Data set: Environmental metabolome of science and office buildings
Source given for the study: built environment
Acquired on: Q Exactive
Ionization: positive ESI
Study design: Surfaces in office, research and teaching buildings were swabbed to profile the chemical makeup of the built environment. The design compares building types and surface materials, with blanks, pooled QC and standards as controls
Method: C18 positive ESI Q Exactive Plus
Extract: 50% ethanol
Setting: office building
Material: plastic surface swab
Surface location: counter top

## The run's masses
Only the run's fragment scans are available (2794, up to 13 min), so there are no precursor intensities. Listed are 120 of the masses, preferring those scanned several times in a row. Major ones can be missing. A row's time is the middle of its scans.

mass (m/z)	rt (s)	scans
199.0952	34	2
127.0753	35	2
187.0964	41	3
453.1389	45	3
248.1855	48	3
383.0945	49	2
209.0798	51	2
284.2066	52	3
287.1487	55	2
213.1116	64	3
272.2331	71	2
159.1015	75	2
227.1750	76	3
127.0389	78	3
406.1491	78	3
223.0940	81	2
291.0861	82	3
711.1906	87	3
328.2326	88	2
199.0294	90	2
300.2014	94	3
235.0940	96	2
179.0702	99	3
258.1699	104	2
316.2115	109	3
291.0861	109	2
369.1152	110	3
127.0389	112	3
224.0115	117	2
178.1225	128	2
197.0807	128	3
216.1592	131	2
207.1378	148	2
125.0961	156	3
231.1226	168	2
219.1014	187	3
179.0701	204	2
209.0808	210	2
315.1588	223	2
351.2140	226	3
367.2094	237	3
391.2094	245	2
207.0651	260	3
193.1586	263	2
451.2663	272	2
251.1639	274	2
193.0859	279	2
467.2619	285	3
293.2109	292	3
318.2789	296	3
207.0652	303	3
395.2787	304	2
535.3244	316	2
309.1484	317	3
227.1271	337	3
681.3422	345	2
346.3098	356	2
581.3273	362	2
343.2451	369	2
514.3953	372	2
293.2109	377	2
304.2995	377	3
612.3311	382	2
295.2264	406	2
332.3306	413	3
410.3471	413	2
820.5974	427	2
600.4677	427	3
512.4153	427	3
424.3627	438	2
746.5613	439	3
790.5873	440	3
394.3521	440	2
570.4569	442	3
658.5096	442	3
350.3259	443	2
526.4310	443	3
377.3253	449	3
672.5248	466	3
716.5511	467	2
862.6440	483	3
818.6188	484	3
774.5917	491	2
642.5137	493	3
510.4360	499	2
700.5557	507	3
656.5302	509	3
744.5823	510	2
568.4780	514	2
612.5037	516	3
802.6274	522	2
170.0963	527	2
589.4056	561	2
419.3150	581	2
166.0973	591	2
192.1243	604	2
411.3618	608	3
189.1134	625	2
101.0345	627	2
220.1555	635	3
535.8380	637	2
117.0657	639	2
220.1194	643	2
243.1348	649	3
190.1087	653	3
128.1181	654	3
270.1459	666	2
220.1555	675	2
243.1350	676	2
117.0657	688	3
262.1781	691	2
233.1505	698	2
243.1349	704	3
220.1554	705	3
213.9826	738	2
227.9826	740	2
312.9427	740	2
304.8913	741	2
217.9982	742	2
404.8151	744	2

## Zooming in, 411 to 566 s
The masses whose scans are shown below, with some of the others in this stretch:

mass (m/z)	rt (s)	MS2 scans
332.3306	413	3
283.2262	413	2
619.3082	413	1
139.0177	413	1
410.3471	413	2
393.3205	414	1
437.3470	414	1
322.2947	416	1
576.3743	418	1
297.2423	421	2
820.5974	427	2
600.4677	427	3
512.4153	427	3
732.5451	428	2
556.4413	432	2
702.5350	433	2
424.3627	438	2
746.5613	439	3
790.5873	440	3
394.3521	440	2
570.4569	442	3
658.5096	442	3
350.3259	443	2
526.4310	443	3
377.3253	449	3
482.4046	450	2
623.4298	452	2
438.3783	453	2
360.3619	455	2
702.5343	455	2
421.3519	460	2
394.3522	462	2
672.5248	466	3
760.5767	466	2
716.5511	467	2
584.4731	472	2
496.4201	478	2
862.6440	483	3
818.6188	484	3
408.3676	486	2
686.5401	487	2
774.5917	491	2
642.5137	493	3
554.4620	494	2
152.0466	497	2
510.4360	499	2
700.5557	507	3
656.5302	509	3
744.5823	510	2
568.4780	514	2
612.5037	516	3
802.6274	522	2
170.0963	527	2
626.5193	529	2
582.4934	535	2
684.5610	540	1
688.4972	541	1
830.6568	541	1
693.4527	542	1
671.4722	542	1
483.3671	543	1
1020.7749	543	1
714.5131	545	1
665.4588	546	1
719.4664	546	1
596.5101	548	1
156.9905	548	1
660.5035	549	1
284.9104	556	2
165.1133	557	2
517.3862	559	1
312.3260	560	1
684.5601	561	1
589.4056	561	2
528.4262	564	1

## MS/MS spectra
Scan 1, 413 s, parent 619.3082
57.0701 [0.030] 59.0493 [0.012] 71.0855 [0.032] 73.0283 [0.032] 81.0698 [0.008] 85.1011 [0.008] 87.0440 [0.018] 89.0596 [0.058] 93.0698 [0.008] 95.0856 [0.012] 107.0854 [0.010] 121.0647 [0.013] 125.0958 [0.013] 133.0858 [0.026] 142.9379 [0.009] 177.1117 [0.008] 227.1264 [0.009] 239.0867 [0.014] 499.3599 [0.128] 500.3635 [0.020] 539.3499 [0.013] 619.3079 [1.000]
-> Tentative composition C28H52KO12+. Another ion of the same compound would help confirm this.
Annotated peaks:
57.0701 = C4H9+
59.0493 = C3H7O+
71.0855 = C5H11+
73.0283 = C3H5O2+
81.0698 = C6H9+
85.1011 = C6H13+
87.0440 = C4H7O2+
89.0596 = C4H9O2+
93.0698 = C7H9+
95.0856 = C7H11+
107.0854 = C8H11+
121.0647 = C8H9O+
125.0958 = C8H13O+
133.0858 = C6H13O3+
142.9379 = C2KO5+
177.1117 = C8H17O4+
619.3079 = precursor

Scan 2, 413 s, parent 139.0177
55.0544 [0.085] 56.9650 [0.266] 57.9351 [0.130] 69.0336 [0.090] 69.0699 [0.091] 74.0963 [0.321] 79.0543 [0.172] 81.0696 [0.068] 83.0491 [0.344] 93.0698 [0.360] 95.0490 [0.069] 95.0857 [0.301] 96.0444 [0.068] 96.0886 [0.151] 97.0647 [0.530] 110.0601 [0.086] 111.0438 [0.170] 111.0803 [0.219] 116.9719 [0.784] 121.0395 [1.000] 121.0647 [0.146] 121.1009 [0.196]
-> By mass alone: 55.0544 C4H7+. Formula: undetermined. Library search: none.

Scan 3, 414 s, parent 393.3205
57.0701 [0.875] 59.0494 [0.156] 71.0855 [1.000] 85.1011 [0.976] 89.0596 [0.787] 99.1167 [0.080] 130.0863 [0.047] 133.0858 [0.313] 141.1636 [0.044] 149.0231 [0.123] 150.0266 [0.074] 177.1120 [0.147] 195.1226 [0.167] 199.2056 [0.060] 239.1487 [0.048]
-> Tentatively 2-[2-[2-[2-(2-undecoxyethoxy)ethoxy]ethoxy]ethoxy]ethanol, CCCCCCCCCCCOCCOCCOCCOCCOCCO or a related isomer (C21H44O6, [M+H]+). Likely class: Organooxygen compounds.
Annotated peaks:
57.0701 = C4H9+
59.0494 = C3H7O+
71.0855 = C5H11+
85.1011 = C6H13+
99.1167 = C7H15+
141.1636 = C10H21+
195.1226 = C8H19O5+
199.2056 = C13H27O+
239.1487 = C10H23O6+

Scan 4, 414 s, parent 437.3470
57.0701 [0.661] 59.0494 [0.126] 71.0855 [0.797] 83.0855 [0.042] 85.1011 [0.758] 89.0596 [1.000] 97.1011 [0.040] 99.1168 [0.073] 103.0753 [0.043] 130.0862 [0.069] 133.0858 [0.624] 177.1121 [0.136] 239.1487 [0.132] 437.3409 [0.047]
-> Tentatively CCCCCCCCCCCOCCOCCOCCOCCOCCOCCO or a related isomer (C23H48O7, [M+H]+). Likely class: Organooxygen compounds.
Annotated peaks:
57.0701 = C4H9+
59.0494 = C3H7O+
71.0855 = C5H11+
83.0855 = C6H11+
85.1011 = C6H13+
89.0596 = C4H9O2+
97.1011 = C7H13+
99.1168 = C7H15+
103.0753 = C5H11O2+
133.0858 = C6H13O3+
177.1121 = C8H17O4+
239.1487 = C10H23O6+

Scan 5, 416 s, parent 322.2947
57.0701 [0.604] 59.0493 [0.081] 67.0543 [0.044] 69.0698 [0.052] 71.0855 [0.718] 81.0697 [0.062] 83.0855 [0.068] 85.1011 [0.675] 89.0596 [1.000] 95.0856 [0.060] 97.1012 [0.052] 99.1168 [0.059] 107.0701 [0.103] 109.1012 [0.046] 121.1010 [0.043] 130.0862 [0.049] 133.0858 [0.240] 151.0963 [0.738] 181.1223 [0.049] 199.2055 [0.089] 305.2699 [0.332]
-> Likely 2-[2-(2-undecoxyethoxy)ethoxy]ethanol, CCCCCCCCCCCOCCOCCOCCO or a close isomer (C17H36O4, [M+NH4]+). Likely class: Organooxygen compounds.
Annotated peaks:
57.0701 = C4H9+
59.0493 = C3H7O+
67.0543 = C5H7+
69.0698 = C5H9+
71.0855 = C5H11+
81.0697 = C6H9+
83.0855 = C6H11+
85.1011 = C6H13+
95.0856 = C7H11+
97.1012 = C7H13+
99.1168 = C7H15+
107.0701 = C4H11O3+
109.1012 = C8H13+
121.1010 = C9H13+
151.0963 = C6H15O4+

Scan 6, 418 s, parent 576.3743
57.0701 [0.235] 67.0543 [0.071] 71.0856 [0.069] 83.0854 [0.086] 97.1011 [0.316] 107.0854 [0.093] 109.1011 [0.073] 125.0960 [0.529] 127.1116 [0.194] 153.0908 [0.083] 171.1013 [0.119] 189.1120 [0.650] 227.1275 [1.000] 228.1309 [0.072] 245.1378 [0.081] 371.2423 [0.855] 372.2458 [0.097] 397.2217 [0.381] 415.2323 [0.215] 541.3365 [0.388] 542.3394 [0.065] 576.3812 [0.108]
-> Tentative composition C29H54NO10+.
Annotated peaks:
57.0701 = C4H9+
67.0543 = C5H7+
71.0856 = C5H11+
83.0854 = C6H11+
97.1011 = C7H13+
107.0854 = C8H11+
109.1011 = C8H13+
125.0960 = C8H13O+
127.1116 = C8H15O+
153.0908 = C9H13O2+
171.1013 = C9H15O3+
189.1120 = C9H17O4+
227.1275 = C12H19O4+
245.1378 = C12H21O5+
371.2423 = C20H35O6+
415.2323 = C21H35O8+
541.3365 = C29H49O9+ loss of H2O + NH3

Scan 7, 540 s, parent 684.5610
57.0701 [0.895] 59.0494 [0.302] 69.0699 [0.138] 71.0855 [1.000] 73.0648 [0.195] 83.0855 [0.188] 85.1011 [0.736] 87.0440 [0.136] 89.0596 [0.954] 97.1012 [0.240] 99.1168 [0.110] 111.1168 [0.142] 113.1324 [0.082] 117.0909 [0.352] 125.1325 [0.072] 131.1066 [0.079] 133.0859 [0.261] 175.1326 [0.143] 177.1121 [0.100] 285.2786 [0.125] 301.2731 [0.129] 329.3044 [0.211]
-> C36H78NO10+; most likely C36H74O10 as [M+NH4]+. No structure assigned. Likely class: Organooxygen compounds.
Possible structures for C36H74O10 [M+NH4]+ (probability):
23% CCCCCCCCCCCCOCC(C)OCC(C)OCC(C)OCC(C)OCC(C)OCC(C)OCCOCCOCCO
6% CCCCCCCCCCCCCCCCCCOCCOCCOCCOCCOCCOCCOCCOCCOCCO
4% CCCCCCCCCCCCCCOCC(C)OCC(C)OCC(C)OCC(C)OCCOCCOCCOCCOCCO
67% something else
Annotated peaks:
57.0701 = C4H9+
59.0494 = C3H7O+
69.0699 = C5H9+
71.0855 = C5H11+
73.0648 = C4H9O+
83.0855 = C6H11+
85.1011 = C6H13+
87.0440 = C4H7O2+
97.1012 = C7H13+
99.1168 = C7H15+
111.1168 = C8H15+
113.1324 = C8H17+
117.0909 = C6H13O2+
125.1325 = C9H17+
131.1066 = C7H15O2+
175.1326 = C9H19O3+
285.2786 = C18H37O2+
301.2731 = C18H37O3+
329.3044 = C20H41O3+

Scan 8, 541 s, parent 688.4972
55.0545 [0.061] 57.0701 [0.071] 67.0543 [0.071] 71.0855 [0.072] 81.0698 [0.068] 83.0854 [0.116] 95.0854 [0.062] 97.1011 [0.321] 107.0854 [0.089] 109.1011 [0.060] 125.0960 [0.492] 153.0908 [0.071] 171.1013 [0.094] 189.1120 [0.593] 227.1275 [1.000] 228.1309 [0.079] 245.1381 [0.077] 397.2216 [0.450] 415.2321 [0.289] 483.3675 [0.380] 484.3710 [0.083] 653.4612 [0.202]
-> Tentative composition C37H70NO10+.
Annotated peaks:
55.0545 = C4H7+
57.0701 = C4H9+
67.0543 = C5H7+
71.0855 = C5H11+
81.0698 = C6H9+
83.0854 = C6H11+
95.0854 = C7H11+
97.1011 = C7H13+
107.0854 = C8H11+
109.1011 = C8H13+
125.0960 = C8H13O+
153.0908 = C9H13O2+
171.1013 = C9H15O3+
189.1120 = C9H17O4+
227.1275 = C12H19O4+
245.1381 = C12H21O5+
415.2321 = C21H35O8+
483.3675 = C28H51O6+
653.4612 = C37H65O9+ loss of H2O + NH3

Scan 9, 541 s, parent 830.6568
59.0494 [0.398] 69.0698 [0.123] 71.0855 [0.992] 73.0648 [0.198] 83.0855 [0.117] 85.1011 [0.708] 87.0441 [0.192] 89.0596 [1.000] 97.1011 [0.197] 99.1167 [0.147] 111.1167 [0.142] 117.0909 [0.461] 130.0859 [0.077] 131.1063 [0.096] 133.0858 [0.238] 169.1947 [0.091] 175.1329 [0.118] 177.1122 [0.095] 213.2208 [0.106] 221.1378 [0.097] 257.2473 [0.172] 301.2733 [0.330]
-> Tentative composition C43H92NO13+.
Annotated peaks:
59.0494 = C3H7O+
69.0698 = C5H9+
71.0855 = C5H11+
73.0648 = C4H9O+
83.0855 = C6H11+
85.1011 = C6H13+
87.0441 = C4H7O2+
89.0596 = C4H9O2+
97.1011 = C7H13+
99.1167 = C7H15+
111.1167 = C8H15+
117.0909 = C6H13O2+
131.1063 = C7H15O2+
133.0858 = C6H13O3+
169.1947 = C12H25+
175.1329 = C9H19O3+
177.1122 = C8H17O4+
213.2208 = C14H29O+
221.1378 = C10H21O5+
257.2473 = C16H33O2+
301.2733 = C18H37O3+

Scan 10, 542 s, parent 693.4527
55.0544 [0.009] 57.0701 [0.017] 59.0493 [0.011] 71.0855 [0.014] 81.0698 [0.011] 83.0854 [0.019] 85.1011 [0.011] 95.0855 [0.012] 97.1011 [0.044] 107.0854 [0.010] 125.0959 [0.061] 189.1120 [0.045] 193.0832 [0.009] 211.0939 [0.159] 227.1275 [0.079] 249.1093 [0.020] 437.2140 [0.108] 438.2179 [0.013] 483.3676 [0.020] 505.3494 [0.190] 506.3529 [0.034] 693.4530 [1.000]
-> Tentative composition C37H66NaO10+.
Annotated peaks:
55.0544 = C4H7+
57.0701 = C4H9+
59.0493 = C3H7O+
71.0855 = C5H11+
81.0698 = C6H9+
83.0854 = C6H11+
85.1011 = C6H13+
95.0855 = C7H11+
97.1011 = C7H13+
107.0854 = C8H11+
125.0959 = C8H13O+
189.1120 = C9H17O4+
193.0832 = C9H14NaO3+
211.0939 = C9H16NaO4+
227.1275 = C12H19O4+
249.1093 = C12H18NaO4+
437.2140 = C21H34NaO8+
483.3676 = C28H51O6+
505.3494 = C28H50NaO6+
693.4530 = precursor

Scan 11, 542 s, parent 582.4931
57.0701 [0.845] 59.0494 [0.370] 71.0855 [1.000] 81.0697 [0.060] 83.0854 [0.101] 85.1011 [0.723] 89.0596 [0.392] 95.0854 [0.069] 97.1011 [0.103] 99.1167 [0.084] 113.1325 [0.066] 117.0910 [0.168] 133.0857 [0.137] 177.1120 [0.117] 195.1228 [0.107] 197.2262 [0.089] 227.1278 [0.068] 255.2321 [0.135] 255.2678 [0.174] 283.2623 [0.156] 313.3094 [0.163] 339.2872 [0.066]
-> Tentatively CCCCCCCCCCCCCCOCC(C)OCC(C)OCC(C)OCCOCCOCCOCCO or a related isomer (C31H64O8, [M+NH4]+). Likely class: Organooxygen compounds.
Annotated peaks:
57.0701 = C4H9+
59.0494 = C3H7O+
71.0855 = C5H11+
81.0697 = C6H9+
83.0854 = C6H11+
85.1011 = C6H13+
95.0854 = C7H11+
97.1011 = C7H13+
99.1167 = C7H15+
113.1325 = C8H17+
117.0910 = C6H13O2+
195.1228 = C8H19O5+
197.2262 = C14H29+
227.1278 = C12H19O4+
255.2321 = C16H31O2+
255.2678 = C17H35O+
283.2623 = C18H35O2+
313.3094 = C20H41O2+

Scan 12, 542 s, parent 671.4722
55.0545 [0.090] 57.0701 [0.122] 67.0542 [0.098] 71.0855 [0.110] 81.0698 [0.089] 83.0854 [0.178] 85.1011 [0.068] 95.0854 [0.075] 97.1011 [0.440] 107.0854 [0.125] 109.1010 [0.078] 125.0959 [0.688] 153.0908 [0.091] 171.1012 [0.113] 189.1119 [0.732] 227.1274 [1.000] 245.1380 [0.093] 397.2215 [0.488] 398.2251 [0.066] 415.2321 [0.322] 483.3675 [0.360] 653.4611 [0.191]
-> Tentative composition C37H67O10+.
Annotated peaks:
55.0545 = C4H7+
57.0701 = C4H9+
67.0542 = C5H7+
71.0855 = C5H11+
81.0698 = C6H9+
83.0854 = C6H11+
85.1011 = C6H13+
95.0854 = C7H11+
97.1011 = C7H13+
107.0854 = C8H11+
109.1010 = C8H13+
125.0959 = C8H13O+
153.0908 = C9H13O2+
171.1012 = C9H15O3+
189.1119 = C9H17O4+
227.1274 = C12H19O4+
245.1380 = C12H21O5+
397.2215 = C21H33O7+
415.2321 = C21H35O8+
483.3675 = C28H51O6+
653.4611 = C37H65O9+ loss of H2O

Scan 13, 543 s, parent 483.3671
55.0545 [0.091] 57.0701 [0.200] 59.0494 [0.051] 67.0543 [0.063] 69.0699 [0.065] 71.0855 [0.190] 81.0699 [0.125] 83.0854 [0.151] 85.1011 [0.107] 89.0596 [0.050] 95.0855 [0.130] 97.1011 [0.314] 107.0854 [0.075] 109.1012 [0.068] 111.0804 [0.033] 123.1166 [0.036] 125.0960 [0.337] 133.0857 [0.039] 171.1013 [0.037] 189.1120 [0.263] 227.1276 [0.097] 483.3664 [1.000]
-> Ranked ion formulas (unconfirmed): C28H51O6+, score 0.87. Top candidate: [M+H]+ of C28H50O6. If C28H51O6+: assigned ions: 227.1276 C12H19O4+, 189.1120 C9H17O4+, 171.1013 C9H15O3+, 125.0960 C8H13O+, 123.1166 C9H15+, 111.0804 C7H11O+, 109.1012 C8H13+, 107.0854 C8H11+, 97.1011 C7H13+, 95.0855 C7H11+, 85.1011 C6H13+, 83.0854 C6H11+, 81.0699 C6H9+, 71.0855 C5H11+, 69.0699 C5H9+, 67.0543 C5H7+, 59.0494 C3H7O+, 57.0701 C4H9+, 55.0545 C4H7+. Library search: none.

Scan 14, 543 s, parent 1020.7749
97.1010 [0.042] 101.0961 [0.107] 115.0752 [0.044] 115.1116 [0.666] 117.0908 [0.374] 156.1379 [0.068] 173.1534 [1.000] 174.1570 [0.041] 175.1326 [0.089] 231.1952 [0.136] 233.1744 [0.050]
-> Tentative composition C52H110NO17+.
Possible structures for C52H106O17 [M+NH4]+ (probability):
48% CCCCOCC(C)OCC(C)OCC(C)OCC(C)OCC(C)OCC(C)OCC(C)OCC(C)OCC(C)OCC(C)OCC(C)OCC(C)OCC(C)OCC(C)OCC(C)OCC(C)O
52% something else
Annotated peaks:
97.1010 = C7H13+
101.0961 = C6H13O+
115.0752 = C6H11O2+
115.1116 = C7H15O+
117.0908 = C6H13O2+
156.1379 = C9H18NO+
173.1534 = C10H21O2+
175.1326 = C9H19O3+
231.1952 = C13H27O3+
233.1744 = C12H25O4+

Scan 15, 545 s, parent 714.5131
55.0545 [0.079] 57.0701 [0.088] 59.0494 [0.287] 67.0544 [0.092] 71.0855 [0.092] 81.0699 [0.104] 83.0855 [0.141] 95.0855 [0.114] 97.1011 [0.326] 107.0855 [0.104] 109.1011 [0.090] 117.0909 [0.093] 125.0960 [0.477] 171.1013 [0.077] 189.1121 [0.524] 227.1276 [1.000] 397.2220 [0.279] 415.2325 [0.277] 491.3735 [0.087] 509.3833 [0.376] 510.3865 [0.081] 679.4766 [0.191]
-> Tentative composition C39H72NO10+.
Annotated peaks:
55.0545 = C4H7+
57.0701 = C4H9+
59.0494 = C3H7O+
67.0544 = C5H7+
71.0855 = C5H11+
81.0699 = C6H9+
83.0855 = C6H11+
95.0855 = C7H11+
97.1011 = C7H13+
107.0855 = C8H11+
109.1011 = C8H13+
117.0909 = C6H13O2+
125.0960 = C8H13O+
171.1013 = C9H15O3+
189.1121 = C9H17O4+
227.1276 = C12H19O4+
397.2220 = C21H33O7+
415.2325 = C21H35O8+
491.3735 = C30H51O5+
509.3833 = C30H53O6+
679.4766 = C39H67O9+ loss of H2O + NH3

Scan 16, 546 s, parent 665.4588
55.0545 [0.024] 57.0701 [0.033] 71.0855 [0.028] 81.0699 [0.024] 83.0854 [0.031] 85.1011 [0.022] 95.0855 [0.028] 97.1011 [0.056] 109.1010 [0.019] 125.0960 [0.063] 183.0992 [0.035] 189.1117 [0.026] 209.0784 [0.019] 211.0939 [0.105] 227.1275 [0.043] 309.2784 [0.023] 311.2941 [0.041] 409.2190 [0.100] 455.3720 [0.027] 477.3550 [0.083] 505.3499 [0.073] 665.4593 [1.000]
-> Tentative composition C36H66NaO9+.
Annotated peaks:
55.0545 = C4H7+
57.0701 = C4H9+
71.0855 = C5H11+
81.0699 = C6H9+
83.0854 = C6H11+
85.1011 = C6H13+
95.0855 = C7H11+
97.1011 = C7H13+
109.1010 = C8H13+
125.0960 = C8H13O+
183.0992 = C8H16NaO3+
189.1117 = C9H17O4+
209.0784 = C9H14NaO4+
211.0939 = C9H16NaO4+
227.1275 = C12H19O4+
309.2784 = C20H37O2+
311.2941 = C20H39O2+
409.2190 = C20H34NaO7+
455.3720 = C27H51O5+
477.3550 = C27H50NaO5+
505.3499 = C28H50NaO6+
665.4593 = precursor

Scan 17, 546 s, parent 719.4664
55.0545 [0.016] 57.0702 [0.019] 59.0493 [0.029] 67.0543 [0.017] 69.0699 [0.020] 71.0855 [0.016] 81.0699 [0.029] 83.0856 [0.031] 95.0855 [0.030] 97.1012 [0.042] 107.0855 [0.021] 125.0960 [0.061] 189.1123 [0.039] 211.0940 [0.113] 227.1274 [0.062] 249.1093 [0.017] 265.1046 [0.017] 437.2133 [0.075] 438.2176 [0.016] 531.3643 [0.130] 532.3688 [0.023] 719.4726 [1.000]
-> By mass alone: 125.0960 C8H13O+, 107.0855 C8H11+, 97.1012 C7H13+, 95.0855 C7H11+, 83.0856 C6H11+, 81.0699 C6H9+, 71.0855 C5H11+, 69.0699 C5H9+, 67.0543 C5H7+, 59.0493 C3H7O+, 57.0702 C4H9+, 55.0545 C4H7+. Formula: undetermined. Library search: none.

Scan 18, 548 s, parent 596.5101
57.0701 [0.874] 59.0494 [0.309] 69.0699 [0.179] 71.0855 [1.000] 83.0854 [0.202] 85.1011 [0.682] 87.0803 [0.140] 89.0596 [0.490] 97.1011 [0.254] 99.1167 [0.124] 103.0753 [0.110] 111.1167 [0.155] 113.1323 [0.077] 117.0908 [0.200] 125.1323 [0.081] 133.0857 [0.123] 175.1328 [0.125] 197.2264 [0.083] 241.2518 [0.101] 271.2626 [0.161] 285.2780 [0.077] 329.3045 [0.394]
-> Tentatively CCCCCCCCCCCCCOCC(C)OCC(C)OCC(C)OCC(C)OCC(C)OCCOCCO or a related isomer (C32H66O8, [M+NH4]+). Likely class: Organooxygen compounds.
Possible structures for C32H66O8 [M+NH4]+ (probability):
25% CCCCCCCCCCCCCOCC(C)OCC(C)OCC(C)OCC(C)OCC(C)OCCOCCO
3% CCCCCCCCCCCCCCOCC(C)OCC(C)OCC(C)OCC(C)OCCOCCOCCO
72% something else
Annotated peaks:
57.0701 = C4H9+
59.0494 = C3H7O+
69.0699 = C5H9+
71.0855 = C5H11+
83.0854 = C6H11+
85.1011 = C6H13+
87.0803 = C5H11O+
97.1011 = C7H13+
99.1167 = C7H15+
103.0753 = C5H11O2+
111.1167 = C8H15+
113.1323 = C8H17+
117.0908 = C6H13O2+
125.1323 = C9H17+
175.1328 = C9H19O3+
197.2264 = C14H29+
241.2518 = C16H33O+
271.2626 = C17H35O2+
285.2780 = C18H37O2+

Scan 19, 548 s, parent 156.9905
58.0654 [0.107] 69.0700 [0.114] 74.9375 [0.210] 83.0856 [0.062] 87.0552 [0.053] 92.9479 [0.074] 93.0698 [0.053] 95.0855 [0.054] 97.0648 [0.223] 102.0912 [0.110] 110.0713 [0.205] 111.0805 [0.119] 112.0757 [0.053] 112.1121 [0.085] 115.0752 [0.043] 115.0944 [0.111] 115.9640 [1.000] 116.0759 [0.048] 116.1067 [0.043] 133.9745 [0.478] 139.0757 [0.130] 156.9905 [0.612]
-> Likely inorganic or metal-containing ion. A better scan would help confirm this.

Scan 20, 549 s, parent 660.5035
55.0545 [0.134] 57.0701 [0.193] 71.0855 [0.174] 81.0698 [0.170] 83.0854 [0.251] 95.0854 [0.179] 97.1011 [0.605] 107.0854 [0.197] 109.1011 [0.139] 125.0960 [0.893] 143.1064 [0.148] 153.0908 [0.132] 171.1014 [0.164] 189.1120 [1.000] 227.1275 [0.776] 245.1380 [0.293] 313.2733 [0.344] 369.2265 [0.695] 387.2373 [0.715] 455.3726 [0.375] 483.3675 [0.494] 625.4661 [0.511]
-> Tentative composition C36H70NO9+.
Annotated peaks:
55.0545 = C4H7+
57.0701 = C4H9+
71.0855 = C5H11+
81.0698 = C6H9+
83.0854 = C6H11+
95.0854 = C7H11+
97.1011 = C7H13+
107.0854 = C8H11+
109.1011 = C8H13+
125.0960 = C8H13O+
143.1064 = C8H15O2+
153.0908 = C9H13O2+
171.1014 = C9H15O3+
189.1120 = C9H17O4+
227.1275 = C12H19O4+
245.1380 = C12H21O5+
313.2733 = C19H37O3+
387.2373 = C20H35O7+
455.3726 = C27H51O5+
483.3675 = C28H51O6+
625.4661 = C36H65O8+ loss of H2O + NH3

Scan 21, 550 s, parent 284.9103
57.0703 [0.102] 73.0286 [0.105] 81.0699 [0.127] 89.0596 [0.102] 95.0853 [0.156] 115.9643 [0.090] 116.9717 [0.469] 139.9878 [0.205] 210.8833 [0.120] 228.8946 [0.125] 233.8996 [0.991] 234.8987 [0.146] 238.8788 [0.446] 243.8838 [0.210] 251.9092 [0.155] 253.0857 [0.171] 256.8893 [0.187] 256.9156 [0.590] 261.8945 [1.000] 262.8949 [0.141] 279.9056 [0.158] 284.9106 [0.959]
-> Likely inorganic or metal-containing ion.

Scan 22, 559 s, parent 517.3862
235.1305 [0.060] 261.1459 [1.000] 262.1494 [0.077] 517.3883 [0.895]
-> C30H54NaO5+; most likely C30H54O5 as [M+Na]+. No structure assigned.
Annotated peaks:
235.1305 = C12H20NaO3+
261.1459 = C14H22NaO3+
517.3883 = precursor

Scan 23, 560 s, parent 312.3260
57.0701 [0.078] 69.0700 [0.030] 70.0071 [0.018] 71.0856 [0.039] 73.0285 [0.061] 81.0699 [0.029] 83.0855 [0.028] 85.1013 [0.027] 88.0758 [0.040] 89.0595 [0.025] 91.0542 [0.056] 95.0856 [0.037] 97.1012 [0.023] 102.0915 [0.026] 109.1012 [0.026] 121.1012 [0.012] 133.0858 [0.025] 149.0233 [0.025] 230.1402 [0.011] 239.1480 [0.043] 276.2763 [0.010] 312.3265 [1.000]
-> Ion formula C20H42NO+; adduct and structure open. Possibly formed in the source.
Annotated peaks:
57.0701 = C4H9+
69.0700 = C5H9+
71.0856 = C5H11+
81.0699 = C6H9+
83.0855 = C6H11+
85.1013 = C6H13+
88.0758 = C4H10NO+
95.0856 = C7H11+
97.1012 = C7H13+
102.0915 = C5H12NO+
109.1012 = C8H13+
121.1012 = C9H13+
312.3265 = precursor

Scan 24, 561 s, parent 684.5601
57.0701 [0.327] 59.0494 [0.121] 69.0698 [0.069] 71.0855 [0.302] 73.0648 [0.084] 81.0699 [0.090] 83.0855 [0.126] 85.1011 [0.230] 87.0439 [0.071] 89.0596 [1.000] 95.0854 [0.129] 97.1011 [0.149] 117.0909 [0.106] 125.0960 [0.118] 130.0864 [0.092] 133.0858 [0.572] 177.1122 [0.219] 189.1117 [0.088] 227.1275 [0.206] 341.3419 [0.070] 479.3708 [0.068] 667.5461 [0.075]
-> Ion formula C36H78NO10+; adduct and structure open. Likely class: Organooxygen compounds.
Annotated peaks:
57.0701 = C4H9+
59.0494 = C3H7O+
69.0698 = C5H9+
71.0855 = C5H11+
73.0648 = C4H9O+
81.0699 = C6H9+
83.0855 = C6H11+
85.1011 = C6H13+
87.0439 = C4H7O2+
95.0854 = C7H11+
97.1011 = C7H13+
117.0909 = C6H13O2+
125.0960 = C8H13O+
189.1117 = C9H17O4+
227.1275 = C12H19O4+
341.3419 = C22H45O2+

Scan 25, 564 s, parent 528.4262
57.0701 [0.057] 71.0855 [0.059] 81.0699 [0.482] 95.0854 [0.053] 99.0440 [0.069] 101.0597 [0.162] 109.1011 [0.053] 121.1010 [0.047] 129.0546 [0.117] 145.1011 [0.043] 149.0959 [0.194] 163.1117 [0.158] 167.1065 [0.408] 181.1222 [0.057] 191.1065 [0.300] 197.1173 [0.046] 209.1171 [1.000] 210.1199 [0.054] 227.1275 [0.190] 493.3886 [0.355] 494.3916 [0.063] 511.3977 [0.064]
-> C30H58NO6+; most likely C30H54O6 as [M+NH4]+. No structure assigned.
Annotated peaks:
57.0701 = C4H9+
71.0855 = C5H11+
81.0699 = C6H9+
95.0854 = C7H11+
99.0440 = C5H7O2+
101.0597 = C5H9O2+
109.1011 = C8H13+
121.1010 = C9H13+
129.0546 = C6H9O3+
145.1011 = C11H13+
149.0959 = C10H13O+
163.1117 = C11H15O+
167.1065 = C10H15O2+
181.1222 = C11H17O2+
191.1065 = C12H15O2+
197.1173 = C11H17O3+
209.1171 = C12H17O3+
227.1275 = C12H19O4+
493.3886 = C30H53O5+ loss of H2O + NH3
511.3977 = C30H55O6+ loss of NH3

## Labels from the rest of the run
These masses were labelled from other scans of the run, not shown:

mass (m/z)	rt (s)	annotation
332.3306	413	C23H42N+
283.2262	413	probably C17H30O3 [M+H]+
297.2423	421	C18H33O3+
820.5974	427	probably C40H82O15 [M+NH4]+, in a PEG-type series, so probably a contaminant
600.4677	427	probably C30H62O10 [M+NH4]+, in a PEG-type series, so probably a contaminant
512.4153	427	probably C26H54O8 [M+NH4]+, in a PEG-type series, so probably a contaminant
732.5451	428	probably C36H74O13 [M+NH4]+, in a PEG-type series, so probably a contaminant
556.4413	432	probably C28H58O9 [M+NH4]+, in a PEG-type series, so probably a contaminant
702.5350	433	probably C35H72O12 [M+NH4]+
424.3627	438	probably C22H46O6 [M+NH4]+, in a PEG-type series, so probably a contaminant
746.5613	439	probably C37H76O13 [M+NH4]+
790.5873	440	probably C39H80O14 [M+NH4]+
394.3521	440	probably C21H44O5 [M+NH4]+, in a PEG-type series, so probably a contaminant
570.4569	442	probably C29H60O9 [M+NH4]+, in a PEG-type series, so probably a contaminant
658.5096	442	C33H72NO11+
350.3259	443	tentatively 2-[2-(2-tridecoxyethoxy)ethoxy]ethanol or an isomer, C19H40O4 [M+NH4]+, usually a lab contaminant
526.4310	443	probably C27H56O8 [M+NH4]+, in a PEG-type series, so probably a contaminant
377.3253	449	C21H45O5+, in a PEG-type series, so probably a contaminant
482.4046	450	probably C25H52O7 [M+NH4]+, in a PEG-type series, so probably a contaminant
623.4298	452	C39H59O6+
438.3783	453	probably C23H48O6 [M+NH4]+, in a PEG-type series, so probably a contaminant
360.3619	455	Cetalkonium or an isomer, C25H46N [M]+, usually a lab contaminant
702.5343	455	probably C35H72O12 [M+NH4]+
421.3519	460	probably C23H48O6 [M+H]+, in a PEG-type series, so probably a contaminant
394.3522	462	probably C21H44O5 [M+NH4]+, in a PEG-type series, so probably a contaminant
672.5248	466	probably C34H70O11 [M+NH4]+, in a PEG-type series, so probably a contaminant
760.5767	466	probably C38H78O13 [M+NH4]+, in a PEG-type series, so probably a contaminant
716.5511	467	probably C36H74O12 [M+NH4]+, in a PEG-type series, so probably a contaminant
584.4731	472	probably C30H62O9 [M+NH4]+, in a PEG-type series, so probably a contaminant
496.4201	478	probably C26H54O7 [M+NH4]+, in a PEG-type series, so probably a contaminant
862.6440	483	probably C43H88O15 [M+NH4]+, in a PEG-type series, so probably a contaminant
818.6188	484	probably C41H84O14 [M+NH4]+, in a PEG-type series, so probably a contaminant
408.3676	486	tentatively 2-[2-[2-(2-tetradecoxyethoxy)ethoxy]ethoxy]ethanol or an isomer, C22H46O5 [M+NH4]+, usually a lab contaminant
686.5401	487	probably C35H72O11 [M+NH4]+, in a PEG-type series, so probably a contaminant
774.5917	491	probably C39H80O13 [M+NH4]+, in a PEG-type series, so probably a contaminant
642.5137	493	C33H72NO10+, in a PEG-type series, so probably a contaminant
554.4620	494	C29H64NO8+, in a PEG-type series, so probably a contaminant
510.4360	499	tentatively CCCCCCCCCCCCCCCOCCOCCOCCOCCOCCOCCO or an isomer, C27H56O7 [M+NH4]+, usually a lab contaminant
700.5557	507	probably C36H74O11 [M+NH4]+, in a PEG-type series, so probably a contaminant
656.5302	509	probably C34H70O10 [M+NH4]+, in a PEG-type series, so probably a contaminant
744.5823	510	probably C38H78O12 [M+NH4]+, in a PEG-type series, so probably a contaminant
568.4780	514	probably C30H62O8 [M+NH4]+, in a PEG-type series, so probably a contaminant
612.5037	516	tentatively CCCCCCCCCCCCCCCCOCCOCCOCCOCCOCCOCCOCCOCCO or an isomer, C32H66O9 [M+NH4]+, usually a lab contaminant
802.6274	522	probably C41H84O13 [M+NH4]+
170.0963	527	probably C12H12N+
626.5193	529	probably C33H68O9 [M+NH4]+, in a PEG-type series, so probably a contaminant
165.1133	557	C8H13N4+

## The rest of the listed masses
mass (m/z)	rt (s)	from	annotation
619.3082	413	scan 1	tentatively C28H52KO12+
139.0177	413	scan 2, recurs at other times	no label (perhaps background, or a peak's tail)
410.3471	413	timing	probably [M+NH4]+ of the molecule that gives 393.3205 (C21H44O6), usually a lab contaminant
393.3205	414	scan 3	tentatively 2-[2-[2-[2-(2-undecoxyethoxy)ethoxy]ethoxy]ethoxy]ethanol or an isomer, C21H44O6 [M+H]+, usually a lab contaminant
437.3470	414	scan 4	tentatively CCCCCCCCCCCOCCOCCOCCOCCOCCOCCO or an isomer, C23H48O7 [M+H]+, usually a lab contaminant
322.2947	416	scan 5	likely 2-[2-(2-undecoxyethoxy)ethoxy]ethanol or an isomer, C17H36O4 [M+NH4]+, usually a lab contaminant
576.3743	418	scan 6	tentatively C29H54NO10+
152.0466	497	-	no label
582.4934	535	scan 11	tentatively CCCCCCCCCCCCCCOCC(C)OCC(C)OCC(C)OCCOCCOCCOCCO or an isomer, C31H64O8 [M+NH4]+, usually a lab contaminant
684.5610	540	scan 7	probably C36H74O10 [M+NH4]+, in a PEG-type series, so probably a contaminant
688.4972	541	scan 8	tentatively C37H70NO10+
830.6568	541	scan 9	tentatively C43H92NO13+
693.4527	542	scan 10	tentatively C37H66NaO10+
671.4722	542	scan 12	tentatively C37H67O10+
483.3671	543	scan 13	no label
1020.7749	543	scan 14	tentatively C52H110NO17+
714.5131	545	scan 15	tentatively C39H72NO10+
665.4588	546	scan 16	tentatively C36H66NaO9+
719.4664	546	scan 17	no label
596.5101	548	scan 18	tentatively CCCCCCCCCCCCCOCC(C)OCC(C)OCC(C)OCC(C)OCC(C)OCCOCCO or an isomer, C32H66O8 [M+NH4]+, usually a lab contaminant
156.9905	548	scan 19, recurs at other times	probably an inorganic or metal-containing ion (perhaps background, or a peak's tail)
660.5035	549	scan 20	tentatively C36H70NO9+
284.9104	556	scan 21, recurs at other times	probably an inorganic or metal-containing ion (perhaps background, or a peak's tail)
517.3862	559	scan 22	probably C30H54O5 [M+Na]+
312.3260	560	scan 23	C20H42NO+
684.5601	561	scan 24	C36H78NO10+, in a PEG-type series, so probably a contaminant
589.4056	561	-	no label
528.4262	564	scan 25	probably C30H54O6 [M+NH4]+

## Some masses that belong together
- At 414 s, 2 masses probably come from one molecule, tentatively 2-[2-[2-[2-(2-undecoxyethoxy)ethoxy]ethoxy]ethoxy]ethanol or an isomer (C21H44O6), usually a lab contaminant: 393.3205 [M+H]+ and 410.3471 [M+NH4]+.